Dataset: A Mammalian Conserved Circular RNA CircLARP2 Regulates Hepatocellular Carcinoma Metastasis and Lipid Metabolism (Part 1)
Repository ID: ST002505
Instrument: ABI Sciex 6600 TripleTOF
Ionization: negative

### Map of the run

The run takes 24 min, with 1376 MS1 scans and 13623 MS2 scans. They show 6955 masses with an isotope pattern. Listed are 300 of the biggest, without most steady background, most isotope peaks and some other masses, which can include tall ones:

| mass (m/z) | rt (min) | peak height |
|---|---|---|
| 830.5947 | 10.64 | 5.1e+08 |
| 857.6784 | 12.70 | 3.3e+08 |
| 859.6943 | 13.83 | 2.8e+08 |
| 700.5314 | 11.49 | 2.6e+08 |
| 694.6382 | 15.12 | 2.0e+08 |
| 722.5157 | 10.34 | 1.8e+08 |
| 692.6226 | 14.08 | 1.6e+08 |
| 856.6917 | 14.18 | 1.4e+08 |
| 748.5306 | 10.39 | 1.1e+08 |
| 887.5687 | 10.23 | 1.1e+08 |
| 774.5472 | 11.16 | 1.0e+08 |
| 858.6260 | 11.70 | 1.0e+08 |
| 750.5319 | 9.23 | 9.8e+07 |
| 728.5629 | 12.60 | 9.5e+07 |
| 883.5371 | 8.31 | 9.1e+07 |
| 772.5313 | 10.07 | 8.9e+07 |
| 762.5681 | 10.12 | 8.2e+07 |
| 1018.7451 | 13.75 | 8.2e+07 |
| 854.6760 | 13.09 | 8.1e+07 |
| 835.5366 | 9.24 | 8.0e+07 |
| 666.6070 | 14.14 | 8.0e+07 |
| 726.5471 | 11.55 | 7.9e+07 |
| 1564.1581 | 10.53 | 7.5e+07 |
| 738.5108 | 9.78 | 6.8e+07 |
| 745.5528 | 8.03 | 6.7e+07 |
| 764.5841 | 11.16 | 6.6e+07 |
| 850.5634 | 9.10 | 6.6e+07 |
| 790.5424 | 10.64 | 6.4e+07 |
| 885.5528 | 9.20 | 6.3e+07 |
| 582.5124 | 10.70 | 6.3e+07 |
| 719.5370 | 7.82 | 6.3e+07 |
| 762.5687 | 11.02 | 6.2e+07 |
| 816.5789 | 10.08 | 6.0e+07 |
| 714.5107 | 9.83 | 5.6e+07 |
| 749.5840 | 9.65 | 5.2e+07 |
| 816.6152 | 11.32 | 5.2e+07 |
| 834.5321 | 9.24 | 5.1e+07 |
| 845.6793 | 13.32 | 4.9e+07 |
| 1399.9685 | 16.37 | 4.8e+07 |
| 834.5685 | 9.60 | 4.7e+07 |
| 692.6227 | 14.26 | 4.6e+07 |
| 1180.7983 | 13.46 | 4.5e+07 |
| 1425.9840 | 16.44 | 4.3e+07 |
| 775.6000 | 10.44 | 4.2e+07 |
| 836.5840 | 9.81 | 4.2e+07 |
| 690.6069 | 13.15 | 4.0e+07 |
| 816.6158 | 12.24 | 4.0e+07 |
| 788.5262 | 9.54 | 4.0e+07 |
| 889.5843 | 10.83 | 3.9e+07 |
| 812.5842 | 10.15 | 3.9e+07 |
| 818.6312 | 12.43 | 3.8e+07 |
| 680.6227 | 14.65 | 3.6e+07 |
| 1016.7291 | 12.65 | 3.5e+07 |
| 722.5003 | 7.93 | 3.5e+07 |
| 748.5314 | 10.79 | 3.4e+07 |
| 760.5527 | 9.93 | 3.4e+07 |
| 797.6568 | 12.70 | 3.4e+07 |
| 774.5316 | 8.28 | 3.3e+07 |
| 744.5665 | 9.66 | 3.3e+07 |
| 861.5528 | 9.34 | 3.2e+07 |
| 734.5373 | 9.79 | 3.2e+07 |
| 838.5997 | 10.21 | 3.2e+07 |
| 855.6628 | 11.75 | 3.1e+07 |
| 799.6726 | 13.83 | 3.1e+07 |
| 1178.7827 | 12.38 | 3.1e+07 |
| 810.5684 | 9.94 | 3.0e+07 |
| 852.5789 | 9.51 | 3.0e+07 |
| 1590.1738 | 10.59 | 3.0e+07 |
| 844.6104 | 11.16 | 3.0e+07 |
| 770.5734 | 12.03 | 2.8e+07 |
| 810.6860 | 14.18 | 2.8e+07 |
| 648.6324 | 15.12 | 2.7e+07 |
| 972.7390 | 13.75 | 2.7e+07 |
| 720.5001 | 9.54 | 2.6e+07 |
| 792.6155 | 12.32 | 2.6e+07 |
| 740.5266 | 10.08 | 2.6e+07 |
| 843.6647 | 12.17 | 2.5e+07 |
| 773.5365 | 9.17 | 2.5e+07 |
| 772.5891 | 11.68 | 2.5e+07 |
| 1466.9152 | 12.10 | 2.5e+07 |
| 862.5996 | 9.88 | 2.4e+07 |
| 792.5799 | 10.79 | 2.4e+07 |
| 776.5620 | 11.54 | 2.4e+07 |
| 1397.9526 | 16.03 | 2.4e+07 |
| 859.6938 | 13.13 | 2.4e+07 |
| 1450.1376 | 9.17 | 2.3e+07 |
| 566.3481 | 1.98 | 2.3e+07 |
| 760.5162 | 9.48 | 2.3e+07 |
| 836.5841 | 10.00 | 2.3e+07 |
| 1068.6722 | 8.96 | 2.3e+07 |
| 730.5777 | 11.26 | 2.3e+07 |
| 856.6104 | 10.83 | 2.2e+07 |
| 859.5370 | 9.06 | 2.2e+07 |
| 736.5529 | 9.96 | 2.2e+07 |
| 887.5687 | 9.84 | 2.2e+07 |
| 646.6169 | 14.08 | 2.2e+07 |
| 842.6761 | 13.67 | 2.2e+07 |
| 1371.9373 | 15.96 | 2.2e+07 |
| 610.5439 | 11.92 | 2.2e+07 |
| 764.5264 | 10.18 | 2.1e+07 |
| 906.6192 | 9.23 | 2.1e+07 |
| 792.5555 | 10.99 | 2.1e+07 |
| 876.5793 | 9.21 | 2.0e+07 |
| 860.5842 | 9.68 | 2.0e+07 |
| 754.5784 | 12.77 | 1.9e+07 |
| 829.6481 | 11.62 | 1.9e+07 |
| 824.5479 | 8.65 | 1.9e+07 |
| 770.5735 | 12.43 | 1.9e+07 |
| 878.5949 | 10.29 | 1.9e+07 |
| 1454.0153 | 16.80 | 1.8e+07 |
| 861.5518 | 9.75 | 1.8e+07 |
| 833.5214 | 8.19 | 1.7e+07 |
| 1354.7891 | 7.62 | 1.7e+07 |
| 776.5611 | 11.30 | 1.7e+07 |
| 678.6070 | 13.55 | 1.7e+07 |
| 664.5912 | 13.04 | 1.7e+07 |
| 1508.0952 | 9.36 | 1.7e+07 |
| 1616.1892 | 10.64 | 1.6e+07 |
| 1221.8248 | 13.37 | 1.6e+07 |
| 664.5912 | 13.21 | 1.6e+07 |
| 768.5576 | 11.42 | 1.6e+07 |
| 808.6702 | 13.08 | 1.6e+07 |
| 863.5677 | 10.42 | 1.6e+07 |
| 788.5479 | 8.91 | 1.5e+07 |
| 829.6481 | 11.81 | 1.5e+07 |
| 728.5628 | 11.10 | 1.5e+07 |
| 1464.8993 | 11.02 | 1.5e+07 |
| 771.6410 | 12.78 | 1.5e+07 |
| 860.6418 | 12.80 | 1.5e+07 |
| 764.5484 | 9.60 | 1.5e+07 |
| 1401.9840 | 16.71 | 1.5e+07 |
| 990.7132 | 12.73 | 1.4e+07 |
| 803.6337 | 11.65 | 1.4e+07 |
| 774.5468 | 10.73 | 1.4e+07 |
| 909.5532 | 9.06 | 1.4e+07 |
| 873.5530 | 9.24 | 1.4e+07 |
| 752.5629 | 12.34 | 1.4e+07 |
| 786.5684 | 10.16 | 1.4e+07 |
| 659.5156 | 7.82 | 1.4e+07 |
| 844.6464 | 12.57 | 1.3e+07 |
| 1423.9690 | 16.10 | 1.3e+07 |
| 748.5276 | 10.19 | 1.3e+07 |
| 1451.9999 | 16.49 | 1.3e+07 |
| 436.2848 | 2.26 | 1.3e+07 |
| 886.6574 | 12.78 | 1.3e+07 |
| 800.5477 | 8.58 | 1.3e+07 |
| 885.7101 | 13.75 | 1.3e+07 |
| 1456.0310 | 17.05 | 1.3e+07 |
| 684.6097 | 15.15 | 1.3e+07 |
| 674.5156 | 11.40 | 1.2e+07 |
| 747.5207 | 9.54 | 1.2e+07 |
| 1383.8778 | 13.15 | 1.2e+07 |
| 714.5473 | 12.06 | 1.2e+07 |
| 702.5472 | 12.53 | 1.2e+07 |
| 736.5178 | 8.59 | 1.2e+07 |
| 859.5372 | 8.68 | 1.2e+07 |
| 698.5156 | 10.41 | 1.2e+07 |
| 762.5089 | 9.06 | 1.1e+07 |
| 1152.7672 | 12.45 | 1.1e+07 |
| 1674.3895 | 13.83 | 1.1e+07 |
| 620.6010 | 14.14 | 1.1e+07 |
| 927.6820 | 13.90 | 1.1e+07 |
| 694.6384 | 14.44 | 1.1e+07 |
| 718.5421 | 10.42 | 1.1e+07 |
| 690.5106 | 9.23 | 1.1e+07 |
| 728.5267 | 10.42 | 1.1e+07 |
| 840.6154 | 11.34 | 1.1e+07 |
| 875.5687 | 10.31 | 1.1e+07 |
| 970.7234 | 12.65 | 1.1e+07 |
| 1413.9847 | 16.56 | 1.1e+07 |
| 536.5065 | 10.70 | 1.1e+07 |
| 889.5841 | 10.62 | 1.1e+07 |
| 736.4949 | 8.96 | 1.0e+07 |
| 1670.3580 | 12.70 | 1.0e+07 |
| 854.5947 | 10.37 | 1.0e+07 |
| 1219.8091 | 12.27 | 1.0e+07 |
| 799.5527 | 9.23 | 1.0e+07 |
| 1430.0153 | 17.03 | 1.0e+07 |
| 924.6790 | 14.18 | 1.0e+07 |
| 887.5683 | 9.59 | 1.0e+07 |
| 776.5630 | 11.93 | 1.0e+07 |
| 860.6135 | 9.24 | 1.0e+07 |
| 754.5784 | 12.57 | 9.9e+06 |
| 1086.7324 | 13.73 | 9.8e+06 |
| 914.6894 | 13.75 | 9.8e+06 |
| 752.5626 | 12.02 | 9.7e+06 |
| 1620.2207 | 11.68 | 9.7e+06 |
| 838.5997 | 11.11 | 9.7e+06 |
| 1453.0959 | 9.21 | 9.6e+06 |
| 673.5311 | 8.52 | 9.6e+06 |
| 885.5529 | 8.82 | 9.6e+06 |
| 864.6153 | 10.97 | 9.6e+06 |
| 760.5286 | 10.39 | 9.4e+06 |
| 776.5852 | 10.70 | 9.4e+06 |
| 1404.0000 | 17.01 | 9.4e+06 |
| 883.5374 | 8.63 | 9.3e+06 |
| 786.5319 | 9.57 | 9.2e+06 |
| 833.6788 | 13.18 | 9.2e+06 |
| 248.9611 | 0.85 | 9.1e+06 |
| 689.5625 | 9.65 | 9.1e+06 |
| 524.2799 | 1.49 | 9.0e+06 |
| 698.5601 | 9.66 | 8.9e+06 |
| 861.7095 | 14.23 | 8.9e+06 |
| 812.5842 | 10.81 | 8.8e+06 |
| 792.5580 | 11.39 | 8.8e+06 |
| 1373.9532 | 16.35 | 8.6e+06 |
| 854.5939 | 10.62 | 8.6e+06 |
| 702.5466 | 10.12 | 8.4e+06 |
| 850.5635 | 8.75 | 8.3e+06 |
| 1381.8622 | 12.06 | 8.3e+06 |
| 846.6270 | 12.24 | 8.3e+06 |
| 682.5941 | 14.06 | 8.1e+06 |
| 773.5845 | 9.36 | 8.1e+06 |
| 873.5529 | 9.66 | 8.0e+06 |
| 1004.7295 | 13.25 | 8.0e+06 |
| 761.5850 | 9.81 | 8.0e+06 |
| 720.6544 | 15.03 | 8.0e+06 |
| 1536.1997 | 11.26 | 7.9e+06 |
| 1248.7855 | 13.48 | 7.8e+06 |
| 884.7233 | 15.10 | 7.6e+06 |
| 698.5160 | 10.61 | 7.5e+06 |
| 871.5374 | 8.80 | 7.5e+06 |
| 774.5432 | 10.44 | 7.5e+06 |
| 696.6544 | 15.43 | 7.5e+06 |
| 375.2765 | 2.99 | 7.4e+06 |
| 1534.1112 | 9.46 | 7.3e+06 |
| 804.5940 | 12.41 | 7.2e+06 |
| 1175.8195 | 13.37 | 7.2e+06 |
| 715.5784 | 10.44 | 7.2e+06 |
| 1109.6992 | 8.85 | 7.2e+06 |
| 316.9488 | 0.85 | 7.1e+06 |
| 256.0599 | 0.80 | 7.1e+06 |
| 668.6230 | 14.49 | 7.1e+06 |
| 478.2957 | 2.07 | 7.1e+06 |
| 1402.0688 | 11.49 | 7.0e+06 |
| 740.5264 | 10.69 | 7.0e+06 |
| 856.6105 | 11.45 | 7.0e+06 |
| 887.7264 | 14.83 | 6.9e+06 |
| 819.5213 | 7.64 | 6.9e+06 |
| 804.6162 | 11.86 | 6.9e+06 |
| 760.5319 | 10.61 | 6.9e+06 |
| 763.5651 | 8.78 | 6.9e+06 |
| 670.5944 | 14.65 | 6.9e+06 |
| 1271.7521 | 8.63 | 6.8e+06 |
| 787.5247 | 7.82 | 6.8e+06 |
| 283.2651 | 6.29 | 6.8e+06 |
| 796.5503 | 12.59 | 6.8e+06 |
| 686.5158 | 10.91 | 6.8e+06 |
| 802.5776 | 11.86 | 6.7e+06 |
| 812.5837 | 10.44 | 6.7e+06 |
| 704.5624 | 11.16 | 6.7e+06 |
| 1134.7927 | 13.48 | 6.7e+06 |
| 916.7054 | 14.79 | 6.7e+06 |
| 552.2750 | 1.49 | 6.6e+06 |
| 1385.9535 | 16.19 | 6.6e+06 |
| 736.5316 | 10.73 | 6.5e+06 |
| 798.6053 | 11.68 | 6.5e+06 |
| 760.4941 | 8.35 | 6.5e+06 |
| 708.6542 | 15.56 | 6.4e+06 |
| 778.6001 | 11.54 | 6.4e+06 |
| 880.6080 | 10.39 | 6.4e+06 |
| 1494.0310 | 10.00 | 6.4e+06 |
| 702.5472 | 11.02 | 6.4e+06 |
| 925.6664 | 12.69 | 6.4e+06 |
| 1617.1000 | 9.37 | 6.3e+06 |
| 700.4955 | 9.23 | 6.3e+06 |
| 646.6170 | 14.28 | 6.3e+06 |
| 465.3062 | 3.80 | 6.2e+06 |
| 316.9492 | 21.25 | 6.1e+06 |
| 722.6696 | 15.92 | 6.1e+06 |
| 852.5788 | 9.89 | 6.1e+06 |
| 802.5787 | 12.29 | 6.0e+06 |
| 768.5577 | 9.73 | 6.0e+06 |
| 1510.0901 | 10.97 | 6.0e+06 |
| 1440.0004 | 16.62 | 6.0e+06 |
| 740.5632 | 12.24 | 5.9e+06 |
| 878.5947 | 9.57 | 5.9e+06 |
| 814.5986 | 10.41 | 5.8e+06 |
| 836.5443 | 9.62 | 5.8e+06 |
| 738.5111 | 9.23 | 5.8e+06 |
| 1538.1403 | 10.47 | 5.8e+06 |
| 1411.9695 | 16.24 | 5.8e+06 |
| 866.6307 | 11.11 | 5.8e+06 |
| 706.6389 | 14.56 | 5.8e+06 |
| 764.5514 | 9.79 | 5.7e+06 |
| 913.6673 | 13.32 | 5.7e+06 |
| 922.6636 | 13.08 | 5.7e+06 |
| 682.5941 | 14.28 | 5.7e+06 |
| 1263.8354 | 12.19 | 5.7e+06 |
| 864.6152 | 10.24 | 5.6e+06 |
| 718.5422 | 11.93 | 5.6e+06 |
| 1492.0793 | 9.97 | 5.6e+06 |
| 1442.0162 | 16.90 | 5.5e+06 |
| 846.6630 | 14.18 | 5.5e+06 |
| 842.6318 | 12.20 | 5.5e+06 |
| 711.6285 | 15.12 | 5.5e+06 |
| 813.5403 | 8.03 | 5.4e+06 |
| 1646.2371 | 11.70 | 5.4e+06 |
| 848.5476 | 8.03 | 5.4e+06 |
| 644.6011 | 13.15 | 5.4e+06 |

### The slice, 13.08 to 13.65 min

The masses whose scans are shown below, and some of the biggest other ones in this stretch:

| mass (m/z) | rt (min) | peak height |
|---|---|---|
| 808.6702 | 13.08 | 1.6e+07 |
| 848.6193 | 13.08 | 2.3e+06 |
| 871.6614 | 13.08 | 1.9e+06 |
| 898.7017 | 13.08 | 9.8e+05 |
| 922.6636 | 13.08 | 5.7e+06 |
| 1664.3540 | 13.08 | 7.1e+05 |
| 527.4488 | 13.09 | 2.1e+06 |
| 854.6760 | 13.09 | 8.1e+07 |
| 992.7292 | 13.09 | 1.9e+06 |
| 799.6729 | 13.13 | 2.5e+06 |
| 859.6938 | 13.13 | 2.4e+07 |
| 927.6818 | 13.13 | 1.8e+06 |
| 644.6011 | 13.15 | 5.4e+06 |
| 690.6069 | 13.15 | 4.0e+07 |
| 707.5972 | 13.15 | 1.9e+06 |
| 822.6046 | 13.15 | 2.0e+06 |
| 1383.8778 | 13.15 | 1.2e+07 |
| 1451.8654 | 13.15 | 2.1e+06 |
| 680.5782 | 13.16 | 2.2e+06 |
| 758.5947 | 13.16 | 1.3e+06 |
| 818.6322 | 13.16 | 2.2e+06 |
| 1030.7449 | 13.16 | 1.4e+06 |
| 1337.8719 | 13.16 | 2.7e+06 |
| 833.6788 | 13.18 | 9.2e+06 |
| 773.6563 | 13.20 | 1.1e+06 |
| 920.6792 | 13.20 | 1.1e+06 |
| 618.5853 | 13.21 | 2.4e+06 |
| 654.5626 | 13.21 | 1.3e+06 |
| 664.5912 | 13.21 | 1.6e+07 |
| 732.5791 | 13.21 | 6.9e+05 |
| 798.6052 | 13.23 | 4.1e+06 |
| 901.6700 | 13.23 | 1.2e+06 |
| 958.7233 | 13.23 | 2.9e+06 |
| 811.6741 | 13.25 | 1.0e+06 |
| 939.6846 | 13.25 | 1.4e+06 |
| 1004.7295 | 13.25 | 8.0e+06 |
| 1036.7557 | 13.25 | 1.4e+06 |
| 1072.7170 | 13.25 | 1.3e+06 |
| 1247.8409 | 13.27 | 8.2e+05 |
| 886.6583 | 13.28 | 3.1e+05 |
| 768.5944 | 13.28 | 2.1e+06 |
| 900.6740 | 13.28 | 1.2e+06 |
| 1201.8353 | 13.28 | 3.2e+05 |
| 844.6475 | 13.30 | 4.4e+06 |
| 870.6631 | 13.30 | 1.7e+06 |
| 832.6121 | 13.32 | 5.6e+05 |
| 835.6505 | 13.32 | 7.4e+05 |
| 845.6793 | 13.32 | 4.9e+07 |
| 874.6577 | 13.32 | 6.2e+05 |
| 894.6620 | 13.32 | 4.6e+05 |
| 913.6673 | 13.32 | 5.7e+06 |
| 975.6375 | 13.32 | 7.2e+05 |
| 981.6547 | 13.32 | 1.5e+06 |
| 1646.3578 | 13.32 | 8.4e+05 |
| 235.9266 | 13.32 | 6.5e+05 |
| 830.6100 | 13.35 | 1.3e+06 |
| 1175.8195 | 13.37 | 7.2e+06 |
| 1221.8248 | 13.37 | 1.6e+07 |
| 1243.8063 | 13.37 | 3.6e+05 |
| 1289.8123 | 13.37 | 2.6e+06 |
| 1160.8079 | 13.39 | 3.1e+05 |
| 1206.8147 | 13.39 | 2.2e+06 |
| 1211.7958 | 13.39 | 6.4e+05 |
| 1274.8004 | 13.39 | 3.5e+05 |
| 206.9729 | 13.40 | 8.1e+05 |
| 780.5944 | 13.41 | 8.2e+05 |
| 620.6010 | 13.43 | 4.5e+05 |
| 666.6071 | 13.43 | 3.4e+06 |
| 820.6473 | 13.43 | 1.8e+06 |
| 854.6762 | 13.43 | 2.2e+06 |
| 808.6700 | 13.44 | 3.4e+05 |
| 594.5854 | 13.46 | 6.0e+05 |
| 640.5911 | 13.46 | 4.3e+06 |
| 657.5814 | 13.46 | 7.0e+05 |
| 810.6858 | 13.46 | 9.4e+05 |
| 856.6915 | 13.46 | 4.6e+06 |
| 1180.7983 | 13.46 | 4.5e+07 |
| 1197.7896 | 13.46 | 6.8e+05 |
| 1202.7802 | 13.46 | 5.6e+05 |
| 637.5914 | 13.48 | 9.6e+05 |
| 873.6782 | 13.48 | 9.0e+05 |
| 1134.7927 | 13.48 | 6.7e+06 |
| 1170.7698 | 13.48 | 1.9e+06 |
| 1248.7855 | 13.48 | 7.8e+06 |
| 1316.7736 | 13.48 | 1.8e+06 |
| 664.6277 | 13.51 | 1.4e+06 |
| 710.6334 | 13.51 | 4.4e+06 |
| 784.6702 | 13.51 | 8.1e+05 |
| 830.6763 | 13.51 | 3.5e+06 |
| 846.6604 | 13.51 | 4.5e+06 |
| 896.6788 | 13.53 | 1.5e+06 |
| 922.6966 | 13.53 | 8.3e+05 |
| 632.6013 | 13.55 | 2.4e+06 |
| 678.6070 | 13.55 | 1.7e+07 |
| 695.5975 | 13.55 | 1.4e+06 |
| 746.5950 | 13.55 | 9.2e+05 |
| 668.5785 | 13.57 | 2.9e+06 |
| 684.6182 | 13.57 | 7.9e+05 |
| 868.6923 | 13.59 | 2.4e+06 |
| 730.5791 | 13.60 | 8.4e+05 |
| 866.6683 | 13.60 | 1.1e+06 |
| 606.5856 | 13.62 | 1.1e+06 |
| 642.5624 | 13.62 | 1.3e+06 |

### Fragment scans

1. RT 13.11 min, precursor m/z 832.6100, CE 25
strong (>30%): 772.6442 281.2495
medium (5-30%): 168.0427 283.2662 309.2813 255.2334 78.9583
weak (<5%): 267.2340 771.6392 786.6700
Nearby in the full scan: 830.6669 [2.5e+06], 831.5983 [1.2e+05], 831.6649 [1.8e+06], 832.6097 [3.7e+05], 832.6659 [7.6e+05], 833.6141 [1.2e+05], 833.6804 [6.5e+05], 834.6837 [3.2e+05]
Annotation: Composition C45H87NO10P-; not identified further. Some main peaks are unassigned, so the spectrum may be mixed. The spectrum may be mixed.

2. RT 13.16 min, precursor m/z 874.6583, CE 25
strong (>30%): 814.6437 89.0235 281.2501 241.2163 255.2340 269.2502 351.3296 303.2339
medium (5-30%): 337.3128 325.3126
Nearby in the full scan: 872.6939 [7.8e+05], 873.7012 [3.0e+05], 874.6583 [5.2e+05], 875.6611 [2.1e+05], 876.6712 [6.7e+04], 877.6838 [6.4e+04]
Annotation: Composition C48H93NO10P-; not identified further.

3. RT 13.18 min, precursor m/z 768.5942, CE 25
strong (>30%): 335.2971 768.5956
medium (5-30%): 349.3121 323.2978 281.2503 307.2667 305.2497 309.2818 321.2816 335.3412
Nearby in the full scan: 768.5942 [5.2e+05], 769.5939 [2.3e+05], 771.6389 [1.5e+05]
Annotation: Ion C44H83NO7P-, likely [M-H]- of C44H84NO7P; structure open.
Peak assignments:
  768.5956 precursor
  349.3121 C23H41O2-
  335.2971 C22H39O2-
  321.2816 C21H37O2-
  309.2818 C20H37O2-
  305.2497 C20H33O2-
  281.2503 C18H33O2-

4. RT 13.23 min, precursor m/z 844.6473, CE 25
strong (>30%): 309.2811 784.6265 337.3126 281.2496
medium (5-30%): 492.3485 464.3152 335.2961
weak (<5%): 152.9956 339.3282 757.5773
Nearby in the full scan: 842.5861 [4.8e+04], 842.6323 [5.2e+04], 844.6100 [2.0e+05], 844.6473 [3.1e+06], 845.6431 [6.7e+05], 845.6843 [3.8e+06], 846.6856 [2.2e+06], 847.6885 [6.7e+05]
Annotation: Ion C47H91NO9P-, likely [M+HCOO]- of C46H90NO7P; structure open.
Peak assignments:
  784.6265 C45H87NO7P-
  492.3485 C25H51NO6P-
  464.3152 C23H47NO6P-
  339.3282 C22H43O2-
  337.3126 C22H41O2-
  335.2961 C22H39O2-
  309.2811 C20H37O2-
  281.2496 C18H33O2-
  152.9956 C3H6O5P-

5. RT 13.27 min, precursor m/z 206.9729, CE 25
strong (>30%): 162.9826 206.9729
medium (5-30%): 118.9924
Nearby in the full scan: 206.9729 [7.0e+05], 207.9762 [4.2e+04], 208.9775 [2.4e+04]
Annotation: Likely inorganic or metal-containing ion.

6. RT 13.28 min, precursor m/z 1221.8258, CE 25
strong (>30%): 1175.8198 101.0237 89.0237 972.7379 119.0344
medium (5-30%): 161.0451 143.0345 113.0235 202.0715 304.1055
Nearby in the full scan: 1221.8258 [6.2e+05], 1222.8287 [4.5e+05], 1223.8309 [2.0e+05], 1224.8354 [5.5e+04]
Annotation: Ion formula probably C63H117N2O20-. Another ion of the same compound would help confirm this.
Peak assignments:
  1175.8198 C62H115N2O18-
  972.7379 C54H102NO13-
  304.1055 C12H18NO8-
  161.0451 C6H9O5-
  143.0345 C6H7O4-
  119.0344 C4H7O4-
  89.0237 C3H5O3-

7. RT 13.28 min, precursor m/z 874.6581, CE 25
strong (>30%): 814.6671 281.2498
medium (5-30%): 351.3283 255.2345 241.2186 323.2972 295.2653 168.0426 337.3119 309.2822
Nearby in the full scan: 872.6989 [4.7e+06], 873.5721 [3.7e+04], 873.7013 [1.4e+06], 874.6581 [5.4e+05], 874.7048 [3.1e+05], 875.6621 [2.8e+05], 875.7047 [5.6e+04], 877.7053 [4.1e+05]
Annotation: Composition C48H93NO10P-; not identified further.
Peak assignments:
  351.3283 C23H43O2-
  337.3119 C22H41O2-
  323.2972 C21H39O2-
  295.2653 C19H35O2-
  281.2498 C18H33O2-
  255.2345 C16H31O2-
  241.2186 C15H29O2-
  168.0426 C8H8O4-•

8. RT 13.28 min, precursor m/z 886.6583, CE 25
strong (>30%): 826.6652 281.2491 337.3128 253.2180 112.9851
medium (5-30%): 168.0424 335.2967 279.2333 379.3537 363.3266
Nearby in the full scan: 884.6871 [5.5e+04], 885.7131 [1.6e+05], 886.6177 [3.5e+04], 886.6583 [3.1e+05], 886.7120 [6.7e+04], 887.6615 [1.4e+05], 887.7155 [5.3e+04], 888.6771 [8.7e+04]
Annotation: Composition C49H93NO10P-; not identified further.
Peak assignments:
  337.3128 C22H41O2-
  335.2967 C22H39O2-
  281.2491 C18H33O2-
  279.2333 C18H31O2-
  253.2180 C16H29O2-
  168.0424 C8H8O4-•

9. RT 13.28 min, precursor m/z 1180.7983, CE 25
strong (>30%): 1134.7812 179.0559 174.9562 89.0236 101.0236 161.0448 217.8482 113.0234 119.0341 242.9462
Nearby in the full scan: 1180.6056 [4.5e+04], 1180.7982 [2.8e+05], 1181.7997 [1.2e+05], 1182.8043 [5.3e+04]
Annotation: Ion formula probably C61H114NO20-.

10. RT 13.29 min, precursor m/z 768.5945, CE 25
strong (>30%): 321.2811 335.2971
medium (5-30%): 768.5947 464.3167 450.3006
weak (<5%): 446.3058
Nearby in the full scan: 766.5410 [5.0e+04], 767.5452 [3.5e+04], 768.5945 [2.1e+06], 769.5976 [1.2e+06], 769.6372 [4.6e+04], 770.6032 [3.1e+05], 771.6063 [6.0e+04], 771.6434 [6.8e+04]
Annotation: Ion C44H83NO7P-, likely [M-H]- of C44H84NO7P; structure open.
Peak assignments:
  768.5947 precursor
  464.3167 C23H47NO6P-
  450.3006 C22H45NO6P-
  335.2971 C22H39O2-
  321.2811 C21H37O2-

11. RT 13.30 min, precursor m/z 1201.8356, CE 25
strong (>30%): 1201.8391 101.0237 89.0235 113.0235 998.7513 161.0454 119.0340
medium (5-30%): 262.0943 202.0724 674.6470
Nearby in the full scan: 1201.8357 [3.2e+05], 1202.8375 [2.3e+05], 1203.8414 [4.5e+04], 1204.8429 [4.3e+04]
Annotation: Ion formula probably C64H117N2O18-.

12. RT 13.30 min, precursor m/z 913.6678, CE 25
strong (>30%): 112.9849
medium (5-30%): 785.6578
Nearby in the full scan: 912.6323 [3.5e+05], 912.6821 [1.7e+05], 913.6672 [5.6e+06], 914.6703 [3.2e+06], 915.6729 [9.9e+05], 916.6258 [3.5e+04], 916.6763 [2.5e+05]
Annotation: Ion formula probably C48H95N2NaO10P-. Another ion of the same compound would help confirm this.

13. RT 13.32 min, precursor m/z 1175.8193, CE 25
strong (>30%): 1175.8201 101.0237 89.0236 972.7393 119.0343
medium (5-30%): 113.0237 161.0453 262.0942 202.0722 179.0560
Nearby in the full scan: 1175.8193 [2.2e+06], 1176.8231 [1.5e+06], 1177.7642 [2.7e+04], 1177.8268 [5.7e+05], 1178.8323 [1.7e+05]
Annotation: Elutes with scan 6, and the two masses fit one molecule, C62H116N2O18, as [M+HCOO]- there and [M-H]- here. So this ion is probably C62H115N2O18-.

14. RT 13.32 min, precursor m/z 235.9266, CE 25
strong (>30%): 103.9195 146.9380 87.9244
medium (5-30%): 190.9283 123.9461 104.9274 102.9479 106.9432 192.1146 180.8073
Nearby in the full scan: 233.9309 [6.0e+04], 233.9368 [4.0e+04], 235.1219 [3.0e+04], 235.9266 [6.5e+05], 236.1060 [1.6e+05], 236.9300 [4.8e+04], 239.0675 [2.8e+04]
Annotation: Likely inorganic or metal-containing ion.

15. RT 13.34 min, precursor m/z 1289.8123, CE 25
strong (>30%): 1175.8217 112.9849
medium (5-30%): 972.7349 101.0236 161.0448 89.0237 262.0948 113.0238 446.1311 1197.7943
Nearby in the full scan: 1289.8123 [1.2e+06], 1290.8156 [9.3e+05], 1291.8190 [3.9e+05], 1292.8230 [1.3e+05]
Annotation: Appears at about the same time as scan 6, and the two masses fit one molecule, C62H116N2O18, as [M+HCOO]- there and [M+HCOO+HCOONa]- here. That would make the ion C64H118N2NaO22-.
Peak assignments:
  1175.8217 C62H115N2O18-
  972.7349 C52H103NNaO13-
  446.1311 C18H24NO12-
  262.0948 C10H16NO7-
  113.0238 C5H5O3-
  89.0237 C3H5O3-

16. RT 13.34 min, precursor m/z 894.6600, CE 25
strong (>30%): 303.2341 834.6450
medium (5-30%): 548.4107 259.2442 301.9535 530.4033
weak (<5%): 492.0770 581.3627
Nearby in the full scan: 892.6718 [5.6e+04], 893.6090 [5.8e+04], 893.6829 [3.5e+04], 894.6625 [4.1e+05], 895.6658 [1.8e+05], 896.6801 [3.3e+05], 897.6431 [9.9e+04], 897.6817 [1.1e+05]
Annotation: A weak lead: PC O-42:5, C50H92NO7P, [M+HCOO]-.
Peak assignments:
  581.3627 C32H54O7P-
  548.4107 C29H59NO6P-
  303.2341 C20H31O2-
  259.2442 C19H31-

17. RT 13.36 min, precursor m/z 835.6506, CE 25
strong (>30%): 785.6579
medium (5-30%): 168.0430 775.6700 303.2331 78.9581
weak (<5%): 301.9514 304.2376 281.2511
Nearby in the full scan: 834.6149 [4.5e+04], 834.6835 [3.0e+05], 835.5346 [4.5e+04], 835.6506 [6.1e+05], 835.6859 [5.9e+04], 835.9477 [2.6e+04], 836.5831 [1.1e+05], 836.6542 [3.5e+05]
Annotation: Ion formula probably C46H93ClN2O6P-. Another ion of the same compound would help confirm this.

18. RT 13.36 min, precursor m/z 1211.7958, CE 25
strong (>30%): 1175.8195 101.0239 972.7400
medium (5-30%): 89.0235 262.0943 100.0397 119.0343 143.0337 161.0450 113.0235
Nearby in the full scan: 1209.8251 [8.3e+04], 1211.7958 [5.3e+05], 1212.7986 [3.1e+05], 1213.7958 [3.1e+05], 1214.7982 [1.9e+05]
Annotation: Comes out with scan 6, and the two masses fit one molecule, C62H116N2O18, as [M+HCOO]- there and [M+Cl]- here. The ion is then C62H116ClN2O18-.
Peak assignments:
  1175.8195 C62H115N2O18-
  972.7400 C54H102NO13-
  262.0943 C10H16NO7-
  101.0239 C4H5O3-
  100.0397 C4H6NO2-

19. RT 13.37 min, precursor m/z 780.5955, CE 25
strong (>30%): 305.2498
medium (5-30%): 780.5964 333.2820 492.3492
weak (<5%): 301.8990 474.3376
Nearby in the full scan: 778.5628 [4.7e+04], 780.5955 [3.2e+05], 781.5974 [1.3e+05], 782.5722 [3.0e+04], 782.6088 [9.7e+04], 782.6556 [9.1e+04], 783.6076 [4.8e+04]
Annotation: Composition C45H83NO7P-; not identified further. Class: Glycerophospholipids.
Peak assignments:
  780.5964 precursor
  474.3376 C25H49NO5P-
  305.2498 C20H33O2-

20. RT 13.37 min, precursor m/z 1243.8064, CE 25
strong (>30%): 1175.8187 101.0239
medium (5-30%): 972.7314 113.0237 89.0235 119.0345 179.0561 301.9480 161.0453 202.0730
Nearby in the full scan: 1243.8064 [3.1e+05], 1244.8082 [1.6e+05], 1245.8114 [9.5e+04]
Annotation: Elutes with scan 18, and the two masses fit one molecule, C62H116N2O18, as [M+Cl]- there and [M-H+HCOONa]- here. That would make the ion C63H116N2NaO20-.
Peak assignments:
  202.0730 C8H12NO5-
  179.0561 C6H11O6-
  161.0453 C6H9O5-
  119.0345 C4H7O4-
  101.0239 C4H5O3-

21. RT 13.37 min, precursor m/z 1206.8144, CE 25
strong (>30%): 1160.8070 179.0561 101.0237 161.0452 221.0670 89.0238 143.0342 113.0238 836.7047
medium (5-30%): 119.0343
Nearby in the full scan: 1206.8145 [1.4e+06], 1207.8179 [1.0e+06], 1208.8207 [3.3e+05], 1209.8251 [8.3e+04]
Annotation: Ion formula probably C63H116NO20-. Another ion of the same compound would help confirm this.
Peak assignments:
  1160.8070 C62H114NO18-
  221.0670 C8H13O7-
  179.0561 C6H11O6-
  161.0452 C6H9O5-
  89.0238 C3H5O3-

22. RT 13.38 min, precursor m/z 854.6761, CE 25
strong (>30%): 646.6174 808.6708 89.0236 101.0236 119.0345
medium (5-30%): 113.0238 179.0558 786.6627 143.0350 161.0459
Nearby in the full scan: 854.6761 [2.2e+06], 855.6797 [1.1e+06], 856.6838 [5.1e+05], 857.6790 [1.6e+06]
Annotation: Composition C49H92NO10-; not identified further.
Peak assignments:
  808.6708 C48H90NO8-
  646.6174 C42H80NO3-
  179.0558 C6H11O6-
  161.0459 C6H9O5-
  143.0350 C6H7O4-
  119.0345 C4H7O4-
  113.0238 C5H5O3-

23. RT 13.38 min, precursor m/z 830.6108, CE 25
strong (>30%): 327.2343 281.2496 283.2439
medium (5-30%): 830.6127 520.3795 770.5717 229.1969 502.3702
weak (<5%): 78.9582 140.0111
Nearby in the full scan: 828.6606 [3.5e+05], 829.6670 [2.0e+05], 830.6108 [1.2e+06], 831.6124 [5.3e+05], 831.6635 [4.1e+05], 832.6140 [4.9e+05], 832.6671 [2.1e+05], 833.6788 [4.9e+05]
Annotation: Ion C49H85NO7P-, likely [M-H]- of C49H86NO7P; structure open. This scan alone may not settle the call.
Peak assignments:
  830.6127 precursor
  520.3795 C27H55NO6P-
  327.2343 C22H31O2-
  283.2439 C21H31-
  281.2496 C18H33O2-
  229.1969 C17H25-

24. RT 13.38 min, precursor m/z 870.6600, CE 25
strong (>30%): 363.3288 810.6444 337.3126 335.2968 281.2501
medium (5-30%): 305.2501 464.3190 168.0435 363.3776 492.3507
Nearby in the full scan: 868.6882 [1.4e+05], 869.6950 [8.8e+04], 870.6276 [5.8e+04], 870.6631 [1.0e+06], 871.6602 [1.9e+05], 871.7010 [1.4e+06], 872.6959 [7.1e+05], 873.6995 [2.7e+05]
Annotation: A weak lead: PC O-40:3, C48H92NO7P, [M+HCOO]-. This scan alone may not settle the call.
Peak assignments:
  464.3190 C30H42NO3-
  363.3288 C24H43O2-
  337.3126 C22H41O2-
  335.2968 C22H39O2-
  305.2501 C20H33O2-
  281.2501 C18H33O2-
  168.0435 C4H11NO4P-

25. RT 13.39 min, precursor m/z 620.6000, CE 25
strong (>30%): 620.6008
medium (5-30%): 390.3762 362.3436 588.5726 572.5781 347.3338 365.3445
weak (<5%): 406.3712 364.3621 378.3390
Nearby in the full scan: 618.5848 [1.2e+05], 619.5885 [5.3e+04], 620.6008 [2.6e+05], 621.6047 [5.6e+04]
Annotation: Ion C40H78NO3-, likely [M-H]- of C40H79NO3; structure open.
Peak assignments:
  620.6008 precursor
  588.5726 C39H74NO2-
  572.5781 C39H74NO-
  406.3712 C26H48NO2-
  390.3762 C26H48NO-
  378.3390 C24H44NO2-
  365.3445 C24H45O2-
  362.3436 C24H44NO-
  347.3338 C24H43O-

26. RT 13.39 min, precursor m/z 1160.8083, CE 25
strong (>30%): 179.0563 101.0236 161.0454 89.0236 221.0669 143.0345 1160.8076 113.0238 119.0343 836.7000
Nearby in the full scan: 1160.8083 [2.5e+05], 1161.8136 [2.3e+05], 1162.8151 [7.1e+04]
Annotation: Comes out with scan 21, and together they fit one molecule, C62H115NO18, as [M+HCOO]- there and [M-H]- here. Tentatively iGb3Cer d18:1/26:1, CCCCCCCCC=CCCCCCCCCCCCCCCCC(=O)NC(COC1OC(CO)C(OC2OC(CO)C(O)C(OC3OC(CO)C(O)C(O)C3O)C2O)C(O)C1O)C(O)C=CCCCCCCCCCCCCC or a related isomer (C62H115NO18, [M-H]-).
Peak assignments:
  1160.8076 precursor
  836.7000 C50H94NO8-
  221.0669 C8H13O7-
  179.0563 C6H11O6-
  161.0454 C6H9O5-
  143.0345 C6H7O4-
  113.0238 C5H5O3-

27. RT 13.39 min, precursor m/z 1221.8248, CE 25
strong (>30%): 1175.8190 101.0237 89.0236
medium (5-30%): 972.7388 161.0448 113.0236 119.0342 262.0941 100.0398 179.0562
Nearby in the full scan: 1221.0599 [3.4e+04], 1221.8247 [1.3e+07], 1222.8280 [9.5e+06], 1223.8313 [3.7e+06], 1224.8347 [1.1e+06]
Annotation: Comes out with scan 18, and together they fit one molecule, C62H116N2O18, as [M+Cl]- there and [M+HCOO]- here. That would make the ion C63H117N2O20-.
Peak assignments:
  1175.8190 C62H115N2O18-
  972.7388 C54H102NO13-
  262.0941 C10H16NO7-
  179.0562 C6H11O6-
  100.0398 C4H6NO2-

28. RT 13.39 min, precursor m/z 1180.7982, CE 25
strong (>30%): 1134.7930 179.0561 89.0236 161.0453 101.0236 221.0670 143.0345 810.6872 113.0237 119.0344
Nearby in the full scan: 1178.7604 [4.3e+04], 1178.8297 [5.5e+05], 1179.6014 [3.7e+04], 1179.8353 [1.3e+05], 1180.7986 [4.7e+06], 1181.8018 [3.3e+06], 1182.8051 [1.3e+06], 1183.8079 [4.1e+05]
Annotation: Composition C61H114NO20-; not identified further.
Peak assignments:
  1134.7930 C60H112NO18-
  810.6872 C48H92NO8-
  221.0670 C8H13O7-
  179.0561 C6H11O6-
  161.0453 C6H9O5-
  143.0345 C6H7O4-
  119.0344 C4H7O4-

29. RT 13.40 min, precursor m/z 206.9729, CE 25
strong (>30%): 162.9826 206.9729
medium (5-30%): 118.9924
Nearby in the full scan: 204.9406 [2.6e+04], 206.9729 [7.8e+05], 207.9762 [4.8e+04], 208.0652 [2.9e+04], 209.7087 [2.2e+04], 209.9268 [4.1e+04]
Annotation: Likely inorganic or metal-containing ion.

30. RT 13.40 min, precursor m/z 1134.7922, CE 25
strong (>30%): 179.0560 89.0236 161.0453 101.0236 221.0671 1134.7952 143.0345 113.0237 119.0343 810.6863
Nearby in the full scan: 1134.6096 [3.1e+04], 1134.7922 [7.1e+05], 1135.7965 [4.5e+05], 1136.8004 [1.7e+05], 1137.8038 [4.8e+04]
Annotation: Elutes with scan 9, and the two masses fit one molecule, C60H113NO18, as [M+HCOO]- there and [M-H]- here. So this ion is probably C60H112NO18-.
Peak assignments:
  1134.7952 precursor
  810.6863 C48H92NO8-
  221.0671 C8H13O7-
  179.0560 C6H11O6-
  161.0453 C6H9O5-
  143.0345 C6H7O4-
Chance of each structure for C60H113NO18 [M-H]-:
  CCCCCCCCCCCCCC=CC(O)C(COC1OC(CO)C(OC2OC(CO)C(OC3OC(CO)C(O)C(O)C3O)C(O)C2O)C(O)C1O)NC(=O)CCCCCCCCCCCCCCCCCCCCCCC 0.05
  CCCCCCCCCCCCCC=CC(O)C(COC1OC(CO)C(O)C(OC2OC(CO)C(O)C(O)C2O)C1OC1OC(CO)C(O)C(O)C1O)NC(=O)CCCCCCCCCCCCCCCCCCCCCCC 0.04
  CCCCCCCCCCCCCC=CC(O)C(COC1OC(COC2OC(CO)C(OC3OC(CO)C(O)C(O)C3O)C(O)C2O)C(O)C(O)C1O)NC(=O)CCCCCCCCCCCCCCCCCCCCCCC 0.03
  not listed 0.88

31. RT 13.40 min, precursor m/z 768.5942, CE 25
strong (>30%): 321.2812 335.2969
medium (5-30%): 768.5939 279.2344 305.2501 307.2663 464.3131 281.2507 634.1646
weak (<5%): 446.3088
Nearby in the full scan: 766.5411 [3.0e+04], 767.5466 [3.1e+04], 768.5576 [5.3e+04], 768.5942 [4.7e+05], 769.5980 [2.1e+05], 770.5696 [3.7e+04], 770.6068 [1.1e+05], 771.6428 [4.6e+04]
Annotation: Ion C44H83NO7P-, likely [M-H]- of C44H84NO7P; structure open.
Peak assignments:
  768.5939 precursor
  335.2969 C22H39O2-
  321.2812 C21H37O2-
  305.2501 C20H33O2-
  279.2344 C18H31O2-

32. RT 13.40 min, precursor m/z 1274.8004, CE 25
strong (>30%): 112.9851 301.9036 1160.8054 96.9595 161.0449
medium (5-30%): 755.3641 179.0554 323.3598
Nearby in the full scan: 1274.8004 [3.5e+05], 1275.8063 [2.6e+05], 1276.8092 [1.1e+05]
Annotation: Appears at about the same time as scan 26, and the two masses fit one molecule, C62H115NO18, as [M-H]- there and [M+CF3COO]- here. So this ion is probably C64H115F3NO20-.
Peak assignments:
  179.0554 C10H7F2N-•
  112.9851 C2F3O2-

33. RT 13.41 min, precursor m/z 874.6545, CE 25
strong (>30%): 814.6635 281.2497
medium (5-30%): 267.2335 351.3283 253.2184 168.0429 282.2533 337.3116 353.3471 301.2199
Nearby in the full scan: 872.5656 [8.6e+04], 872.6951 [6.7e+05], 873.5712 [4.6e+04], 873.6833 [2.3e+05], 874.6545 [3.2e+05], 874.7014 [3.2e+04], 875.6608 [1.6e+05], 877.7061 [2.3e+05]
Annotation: Composition C48H93NO10P-; not identified further. Class: Glycerophospholipids.
Peak assignments:
  351.3283 C23H43O2-
  337.3116 C22H41O2-
  281.2497 C18H33O2-
  267.2335 C17H31O2-
  253.2184 C16H29O2-
  168.0429 C4H11NO4P-

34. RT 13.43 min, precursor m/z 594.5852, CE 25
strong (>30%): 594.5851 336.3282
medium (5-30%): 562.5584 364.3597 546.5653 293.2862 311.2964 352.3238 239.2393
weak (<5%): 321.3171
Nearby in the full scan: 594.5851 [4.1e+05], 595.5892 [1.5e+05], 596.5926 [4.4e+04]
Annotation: Composition C38H76NO3-; not identified further.
Peak assignments:
  594.5851 precursor
  562.5584 C37H72NO2-
  364.3597 C24H46NO-
  352.3238 C22H42NO2-
  336.3282 C22H42NO-
  321.3171 C22H41O-
  311.2964 C20H39O2-
  293.2862 C20H37O-
  239.2393 C16H31O-

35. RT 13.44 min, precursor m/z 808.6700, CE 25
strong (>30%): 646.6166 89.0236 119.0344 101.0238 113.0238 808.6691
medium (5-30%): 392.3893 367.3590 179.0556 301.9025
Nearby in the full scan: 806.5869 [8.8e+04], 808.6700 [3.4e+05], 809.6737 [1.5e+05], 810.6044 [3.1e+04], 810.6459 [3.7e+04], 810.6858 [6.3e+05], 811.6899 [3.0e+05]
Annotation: [M-H]- of HexCer 42:2;O2, C48H91NO8.
Peak assignments:
  808.6691 precursor
  646.6166 C42H80NO3-
  367.3590 C24H47O2-
  119.0344 C4H7O4-
  113.0238 C5H5O3-
  101.0238 C4H5O3-

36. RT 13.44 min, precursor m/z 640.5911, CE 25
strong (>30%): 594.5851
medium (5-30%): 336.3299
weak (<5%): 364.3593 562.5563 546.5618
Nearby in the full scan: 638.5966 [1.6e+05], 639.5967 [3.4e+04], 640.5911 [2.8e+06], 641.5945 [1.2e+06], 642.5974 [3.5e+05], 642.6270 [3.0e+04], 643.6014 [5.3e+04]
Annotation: Elutes with scan 34, and together they fit one molecule, C38H77NO3, as [M-H]- there and [M+HCOO]- here. So this ion is probably C39H78NO5-.
Peak assignments:
  594.5851 C38H76NO3-
  364.3593 C24H46NO-

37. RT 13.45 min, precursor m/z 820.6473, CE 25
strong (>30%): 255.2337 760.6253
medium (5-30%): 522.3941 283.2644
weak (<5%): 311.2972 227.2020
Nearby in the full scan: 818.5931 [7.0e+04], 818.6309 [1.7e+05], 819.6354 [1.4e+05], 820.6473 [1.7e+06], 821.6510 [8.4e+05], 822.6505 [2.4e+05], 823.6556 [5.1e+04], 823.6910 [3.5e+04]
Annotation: A weak lead: PC O-36:0, C44H90NO7P, [M+HCOO]-.
Peak assignments:
  760.6253 C43H87NO7P-
  522.3941 C27H57NO6P-
  283.2644 C18H35O2-
  255.2337 C16H31O2-

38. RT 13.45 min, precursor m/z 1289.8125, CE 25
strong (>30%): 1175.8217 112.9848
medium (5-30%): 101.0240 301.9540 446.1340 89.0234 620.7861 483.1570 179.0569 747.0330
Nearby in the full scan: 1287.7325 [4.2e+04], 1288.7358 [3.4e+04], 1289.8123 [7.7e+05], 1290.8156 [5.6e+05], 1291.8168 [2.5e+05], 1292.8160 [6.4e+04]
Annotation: Appears at about the same time as scan 18, and together they fit one molecule, C62H116N2O18, as [M+Cl]- there and [M+CF3COO]- here. Without that clue: Composition C64H118N2NaO22-; not identified further. Another ion of the same compound would help confirm this.
Peak assignments:
  1175.8217 C62H115N2O18-
  446.1340 C21H22N2O9-•
  179.0569 C6H11O6-
  101.0240 C4H5O3-

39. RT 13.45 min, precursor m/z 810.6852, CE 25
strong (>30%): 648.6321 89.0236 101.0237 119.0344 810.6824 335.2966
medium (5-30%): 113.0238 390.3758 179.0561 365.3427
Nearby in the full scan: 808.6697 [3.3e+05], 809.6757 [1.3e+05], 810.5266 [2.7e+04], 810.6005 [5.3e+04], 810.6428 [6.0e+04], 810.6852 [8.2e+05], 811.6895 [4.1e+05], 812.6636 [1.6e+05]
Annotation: Appears at about the same time as scan 30, which has this ion among its fragments, so it may be a piece broken off in the ion source. From this scan alone: [M-H]- of HexCer 42:1;O2, C48H93NO8.
Peak assignments:
  810.6824 precursor
  648.6321 C42H82NO3-
  390.3758 C26H48NO-
  365.3427 C24H45O2-
  335.2966 C22H39O2-
  179.0561 C6H11O6-
  119.0344 C4H7O4-

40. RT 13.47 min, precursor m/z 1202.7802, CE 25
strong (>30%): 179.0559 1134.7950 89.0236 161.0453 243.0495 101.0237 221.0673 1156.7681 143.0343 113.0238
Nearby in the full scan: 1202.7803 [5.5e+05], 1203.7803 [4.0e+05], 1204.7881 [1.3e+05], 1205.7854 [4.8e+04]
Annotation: Appears at about the same time as scan 30, and the two masses fit one molecule, C60H113NO18, as [M-H]- there and [M-H+HCOONa]- here. That would make the ion C61H113NNaO20-.
Peak assignments:
  1134.7950 C60H112NO18-
  243.0495 C8H12NaO7-
  221.0673 C8H13O7-
  179.0559 C6H11O6-
  161.0453 C6H9O5-

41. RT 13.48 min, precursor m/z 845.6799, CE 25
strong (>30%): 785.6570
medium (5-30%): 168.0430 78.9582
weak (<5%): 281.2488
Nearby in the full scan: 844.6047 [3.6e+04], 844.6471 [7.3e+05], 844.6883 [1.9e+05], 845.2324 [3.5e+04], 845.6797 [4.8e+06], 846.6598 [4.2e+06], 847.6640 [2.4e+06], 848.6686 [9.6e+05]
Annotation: Comes out with scan 17, and the two masses fit one molecule, C46H93N2O6P, as [M+Cl]- there and [M+HCOO]- here. [M+HCOO]- of SM 41:1;O2, C46H93N2O6P (rule-based lipid annotation).
Peak assignments:
  785.6570 C45H90N2O6P-
  168.0430 C4H11NO4P-

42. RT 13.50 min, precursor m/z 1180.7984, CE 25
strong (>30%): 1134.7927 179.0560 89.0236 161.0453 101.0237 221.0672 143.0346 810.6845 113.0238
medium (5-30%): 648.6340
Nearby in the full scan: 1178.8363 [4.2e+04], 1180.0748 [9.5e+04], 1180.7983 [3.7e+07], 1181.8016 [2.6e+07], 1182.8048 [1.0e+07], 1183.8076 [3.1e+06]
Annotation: Appears at about the same time as scan 30, and together they fit one molecule, C60H113NO18, as [M-H]- there and [M+HCOO]- here. The ion is then C61H114NO20-.
Peak assignments:
  1134.7927 C60H112NO18-
  810.6845 C48H92NO8-
  221.0672 C8H13O7-
  179.0560 C6H11O6-
  161.0453 C6H9O5-
  143.0346 C6H7O4-
  113.0238 C5H5O3-

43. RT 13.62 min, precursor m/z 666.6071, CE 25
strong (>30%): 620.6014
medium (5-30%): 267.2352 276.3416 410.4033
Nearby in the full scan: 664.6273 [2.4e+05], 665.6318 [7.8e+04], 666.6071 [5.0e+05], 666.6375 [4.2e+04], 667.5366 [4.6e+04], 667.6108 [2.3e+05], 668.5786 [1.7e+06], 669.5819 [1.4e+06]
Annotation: This mass peaks at the same time as that of scan 25, and together they fit one molecule, C40H79NO3, as [M-H]- there and [M+HCOO]- here. The ion is then C41H80NO5-.
Peak assignments:
  620.6014 C40H78NO3-

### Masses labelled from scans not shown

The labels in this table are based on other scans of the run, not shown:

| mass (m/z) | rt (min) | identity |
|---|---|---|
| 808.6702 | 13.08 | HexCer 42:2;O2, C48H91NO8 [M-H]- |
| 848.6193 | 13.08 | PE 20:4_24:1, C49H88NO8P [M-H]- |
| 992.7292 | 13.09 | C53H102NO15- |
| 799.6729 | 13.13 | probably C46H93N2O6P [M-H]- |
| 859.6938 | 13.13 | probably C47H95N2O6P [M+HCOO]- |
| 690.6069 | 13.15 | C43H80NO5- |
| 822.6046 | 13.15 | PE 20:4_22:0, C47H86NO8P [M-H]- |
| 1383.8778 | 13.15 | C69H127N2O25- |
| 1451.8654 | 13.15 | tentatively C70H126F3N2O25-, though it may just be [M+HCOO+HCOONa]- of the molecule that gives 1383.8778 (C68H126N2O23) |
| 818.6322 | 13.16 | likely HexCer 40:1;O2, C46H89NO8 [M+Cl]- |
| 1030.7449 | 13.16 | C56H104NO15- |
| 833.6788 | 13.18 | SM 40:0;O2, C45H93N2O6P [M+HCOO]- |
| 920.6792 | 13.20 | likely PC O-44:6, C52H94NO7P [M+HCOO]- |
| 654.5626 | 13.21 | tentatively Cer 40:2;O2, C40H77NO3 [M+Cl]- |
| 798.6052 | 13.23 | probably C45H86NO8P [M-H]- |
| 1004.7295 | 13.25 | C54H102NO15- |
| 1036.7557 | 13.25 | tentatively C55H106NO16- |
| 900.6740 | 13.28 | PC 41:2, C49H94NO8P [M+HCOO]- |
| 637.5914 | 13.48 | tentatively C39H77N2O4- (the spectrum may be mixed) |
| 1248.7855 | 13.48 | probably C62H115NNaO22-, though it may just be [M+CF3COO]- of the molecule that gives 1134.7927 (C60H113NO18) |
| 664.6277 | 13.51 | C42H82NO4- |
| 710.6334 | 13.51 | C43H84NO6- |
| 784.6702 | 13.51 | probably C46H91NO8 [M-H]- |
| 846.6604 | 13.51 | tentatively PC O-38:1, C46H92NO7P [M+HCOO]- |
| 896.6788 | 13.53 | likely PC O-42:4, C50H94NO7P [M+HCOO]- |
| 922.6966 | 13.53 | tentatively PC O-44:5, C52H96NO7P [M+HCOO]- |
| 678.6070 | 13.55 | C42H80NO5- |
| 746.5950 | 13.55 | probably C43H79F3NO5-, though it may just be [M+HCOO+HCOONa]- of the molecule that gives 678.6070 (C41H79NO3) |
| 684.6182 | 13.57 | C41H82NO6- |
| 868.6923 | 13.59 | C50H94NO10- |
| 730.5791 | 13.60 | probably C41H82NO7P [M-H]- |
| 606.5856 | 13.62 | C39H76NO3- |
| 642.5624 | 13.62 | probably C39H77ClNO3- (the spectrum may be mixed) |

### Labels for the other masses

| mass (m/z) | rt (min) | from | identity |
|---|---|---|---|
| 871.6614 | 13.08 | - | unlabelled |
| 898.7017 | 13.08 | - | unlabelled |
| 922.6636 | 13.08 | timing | probably [M+CF3COO]- of the molecule that gives 808.6702 (HexCer 42:2;O2) |
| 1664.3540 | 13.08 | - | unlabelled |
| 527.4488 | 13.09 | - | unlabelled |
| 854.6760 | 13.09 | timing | probably [M+HCOO]- of the molecule that gives 808.6702 (HexCer 42:2;O2) |
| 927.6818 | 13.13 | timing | probably [M+HCOO+HCOONa]- of the molecule that gives 859.6938 (C47H95N2O6P) |
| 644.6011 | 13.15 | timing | probably [M-H]- of the molecule that gives 690.6069 (C42H79NO3) |
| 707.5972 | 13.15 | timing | probably [M+NO3]- of the molecule that gives 690.6069 (C42H79NO3) |
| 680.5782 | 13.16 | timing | probably [M+Cl]- of the molecule that gives 690.6069 (C42H79NO3) |
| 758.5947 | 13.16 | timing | probably [M+HCOO+HCOONa]- of the molecule that gives 690.6069 (C42H79NO3) |
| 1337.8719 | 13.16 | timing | probably [M-H]- of the molecule that gives 1383.8778 (C68H126N2O23) |
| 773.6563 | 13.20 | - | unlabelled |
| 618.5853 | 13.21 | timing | probably [M-H]- of the molecule that gives 654.5626 (tentatively Cer 40:2;O2) |
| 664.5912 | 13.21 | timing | probably [M+HCOO]- of the molecule that gives 654.5626 (tentatively Cer 40:2;O2) |
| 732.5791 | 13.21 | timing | probably [M+CF3COO]- of the molecule that gives 654.5626 (tentatively Cer 40:2;O2) |
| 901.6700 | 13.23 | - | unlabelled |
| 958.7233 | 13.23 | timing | probably [M-H]- of the molecule that gives 1004.7295 (C53H101NO13) |
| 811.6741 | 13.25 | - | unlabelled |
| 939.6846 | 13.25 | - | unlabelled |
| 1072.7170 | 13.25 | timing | probably [M+HCOO+HCOONa]- of the molecule that gives 1004.7295 (C53H101NO13) |
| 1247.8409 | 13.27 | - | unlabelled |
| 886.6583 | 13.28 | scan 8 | C49H93NO10P- |
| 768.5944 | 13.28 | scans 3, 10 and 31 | probably C44H84NO7P [M-H]- |
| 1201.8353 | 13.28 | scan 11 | tentatively C64H117N2O18- |
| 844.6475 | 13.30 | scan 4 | probably C46H90NO7P [M+HCOO]- |
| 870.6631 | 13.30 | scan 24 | tentatively PC O-40:3, C48H92NO7P [M+HCOO]- |
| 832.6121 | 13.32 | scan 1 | probably C45H87NO10P- (the spectrum may be mixed) |
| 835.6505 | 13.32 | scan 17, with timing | probably [M+Cl]- of the molecule that gives 845.6793 (SM 41:1;O2) |
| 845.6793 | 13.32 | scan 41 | SM 41:1;O2, C46H93N2O6P [M+HCOO]- |
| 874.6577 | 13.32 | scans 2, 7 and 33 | probably C48H93NO10P- |
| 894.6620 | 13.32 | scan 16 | tentatively PC O-42:5, C50H92NO7P [M+HCOO]- |
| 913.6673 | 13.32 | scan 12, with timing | probably [M+HCOO+HCOONa]- of the molecule that gives 845.6793 (SM 41:1;O2) |
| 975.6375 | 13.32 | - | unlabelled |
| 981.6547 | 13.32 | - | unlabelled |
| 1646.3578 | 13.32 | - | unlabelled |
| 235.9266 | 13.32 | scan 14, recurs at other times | probably an inorganic or metal-containing ion (perhaps background, or a peak's tail) |
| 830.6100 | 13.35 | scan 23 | probably C49H86NO7P [M-H]- |
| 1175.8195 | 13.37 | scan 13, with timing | probably [M-H]- of the molecule that gives 1211.7958 (C62H116N2O18) |
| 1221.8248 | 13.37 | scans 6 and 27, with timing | probably [M+HCOO]- of the molecule that gives 1211.7958 (C62H116N2O18) |
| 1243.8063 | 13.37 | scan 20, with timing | probably [M-H+HCOONa]- of the molecule that gives 1211.7958 (C62H116N2O18) |
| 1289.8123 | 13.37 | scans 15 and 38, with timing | probably C64H118N2NaO22-, though it may just be [M+CF3COO]- of the molecule that gives 1211.7958 (C62H116N2O18) |
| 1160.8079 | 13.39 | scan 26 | tentatively iGb3Cer d18:1/26:1 or an isomer, C62H115NO18 [M-H]- |
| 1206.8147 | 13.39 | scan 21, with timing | probably [M+HCOO]- of the molecule that gives 1160.8079 (tentatively iGb3Cer d18:1/26:1 or an isomer) |
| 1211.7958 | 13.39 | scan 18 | probably C62H116N2O18 [M+Cl]- |
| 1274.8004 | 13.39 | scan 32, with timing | probably [M+CF3COO]- of the molecule that gives 1160.8079 (tentatively iGb3Cer d18:1/26:1 or an isomer) |
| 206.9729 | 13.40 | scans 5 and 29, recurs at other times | probably an inorganic or metal-containing ion (perhaps background, or a peak's tail) |
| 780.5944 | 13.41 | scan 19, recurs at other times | C45H83NO7P- (perhaps background, or a peak's tail) |
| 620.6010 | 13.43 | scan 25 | probably C40H79NO3 [M-H]- |
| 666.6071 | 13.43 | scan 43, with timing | probably [M+HCOO]- of the molecule that gives 620.6010 (C40H79NO3) |
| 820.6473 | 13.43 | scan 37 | tentatively PC O-36:0, C44H90NO7P [M+HCOO]- |
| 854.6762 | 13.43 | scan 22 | C49H92NO10- |
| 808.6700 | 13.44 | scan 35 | HexCer 42:2;O2, C48H91NO8 [M-H]- |
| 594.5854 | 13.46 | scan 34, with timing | probably [M-H]- of the molecule that gives 640.5911 (C38H77NO3) |
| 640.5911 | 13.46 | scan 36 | C39H78NO5-, which with 594.5854 and 657.5814 fits [M+HCOO]- of C38H77NO3 |
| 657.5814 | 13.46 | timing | probably [M+NO3]- of the molecule that gives 640.5911 (C38H77NO3) |
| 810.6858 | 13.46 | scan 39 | HexCer 42:1;O2, C48H93NO8 [M-H]- |
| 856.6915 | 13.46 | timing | probably [M+HCOO]- of the molecule that gives 810.6858 (HexCer 42:1;O2) |
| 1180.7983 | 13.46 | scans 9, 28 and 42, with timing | probably [M+HCOO]- of the molecule that gives 1134.7927 (C60H113NO18) |
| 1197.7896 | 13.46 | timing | probably [M+NO3]- of the molecule that gives 1134.7927 (C60H113NO18) |
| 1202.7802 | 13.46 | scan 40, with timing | probably [M-H+HCOONa]- of the molecule that gives 1134.7927 (C60H113NO18) |
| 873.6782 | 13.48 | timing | probably [M+NO3]- of the molecule that gives 810.6858 (HexCer 42:1;O2) |
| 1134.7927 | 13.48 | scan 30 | probably C60H113NO18 [M-H]- |
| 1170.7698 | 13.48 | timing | probably [M+Cl]- of the molecule that gives 1134.7927 (C60H113NO18) |
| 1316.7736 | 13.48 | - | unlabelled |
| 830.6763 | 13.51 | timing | probably [M+HCOO]- of the molecule that gives 784.6702 (C46H91NO8) |
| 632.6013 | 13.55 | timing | probably [M-H]- of the molecule that gives 678.6070 (C41H79NO3) |
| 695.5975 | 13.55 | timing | probably [M+NO3]- of the molecule that gives 678.6070 (C41H79NO3) |
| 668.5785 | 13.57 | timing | probably [M+Cl]- of the molecule that gives 678.6070 (C41H79NO3) |
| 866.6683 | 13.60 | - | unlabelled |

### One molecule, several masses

- At 13.08 min, 3 masses probably come from one molecule, HexCer 42:2;O2 (C48H91NO8): 808.6702 [M-H]-, 854.6760 [M+HCOO]- and 922.6636 [M+CF3COO]-.
- At 13.13 min, 2 masses probably come from one molecule, C47H95N2O6P: 859.6938 [M+HCOO]- and 927.6818 [M+HCOO+HCOONa]-.
- At 13.15 min, 5 masses probably come from one molecule, C42H79NO3: 690.6069 [M+HCOO]-, 644.6011 [M-H]-, 680.5782 [M+Cl]-, 707.5972 [M+NO3]- and 758.5947 [M+HCOO+HCOONa]-.
- At 13.15 min, 2 masses probably come from one molecule, C68H126N2O23: 1383.8778 [M+HCOO]- and 1337.8719 [M-H]-.
- At 13.21 min, 4 masses probably come from one molecule, tentatively Cer 40:2;O2 (C40H77NO3): 654.5626 [M+Cl]-, 618.5853 [M-H]-, 664.5912 [M+HCOO]- and 732.5791 [M+CF3COO]-.
- At 13.25 min, 3 masses probably come from one molecule, C53H101NO13: 1004.7295 [M+HCOO]-, 958.7233 [M-H]- and 1072.7170 [M+HCOO+HCOONa]-.
- At 13.32 min, 3 masses probably come from one molecule, SM 41:1;O2 (C46H93N2O6P): 845.6793 [M+HCOO]-, 835.6505 [M+Cl]- and 913.6673 [M+HCOO+HCOONa]-.
- At 13.39 min, 3 masses probably come from one molecule, tentatively iGb3Cer d18:1/26:1 or an isomer (C62H115NO18): 1160.8079 [M-H]-, 1206.8147 [M+HCOO]- and 1274.8004 [M+CF3COO]-.
- At 13.39 min, 4 masses probably come from one molecule, C62H116N2O18: 1211.7958 [M+Cl]-, 1175.8195 [M-H]-, 1221.8248 [M+HCOO]- and 1243.8063 [M-H+HCOONa]-.
- At 13.43 min, 2 masses probably come from one molecule, C40H79NO3: 620.6010 [M-H]- and 666.6071 [M+HCOO]-.
- At 13.46 min, 3 masses probably come from one molecule, HexCer 42:1;O2 (C48H93NO8): 810.6858 [M-H]-, 856.6915 [M+HCOO]- and 873.6782 [M+NO3]-.
- At 13.46 min, 3 masses probably come from one molecule, C38H77NO3: 640.5911 [M+HCOO]-, 594.5854 [M-H]- and 657.5814 [M+NO3]-.
- At 13.48 min, 5 masses probably come from one molecule, C60H113NO18: 1134.7927 [M-H]-, 1180.7983 [M+HCOO]-, 1170.7698 [M+Cl]-, 1197.7896 [M+NO3]- and 1202.7802 [M-H+HCOONa]-.
- At 13.51 min, 2 masses probably come from one molecule, C46H91NO8: 784.6702 [M-H]- and 830.6763 [M+HCOO]-.
- At 13.55 min, 4 masses probably come from one molecule, C41H79NO3: 678.6070 [M+HCOO]-, 632.6013 [M-H]-, 668.5785 [M+Cl]- and 695.5975 [M+NO3]-.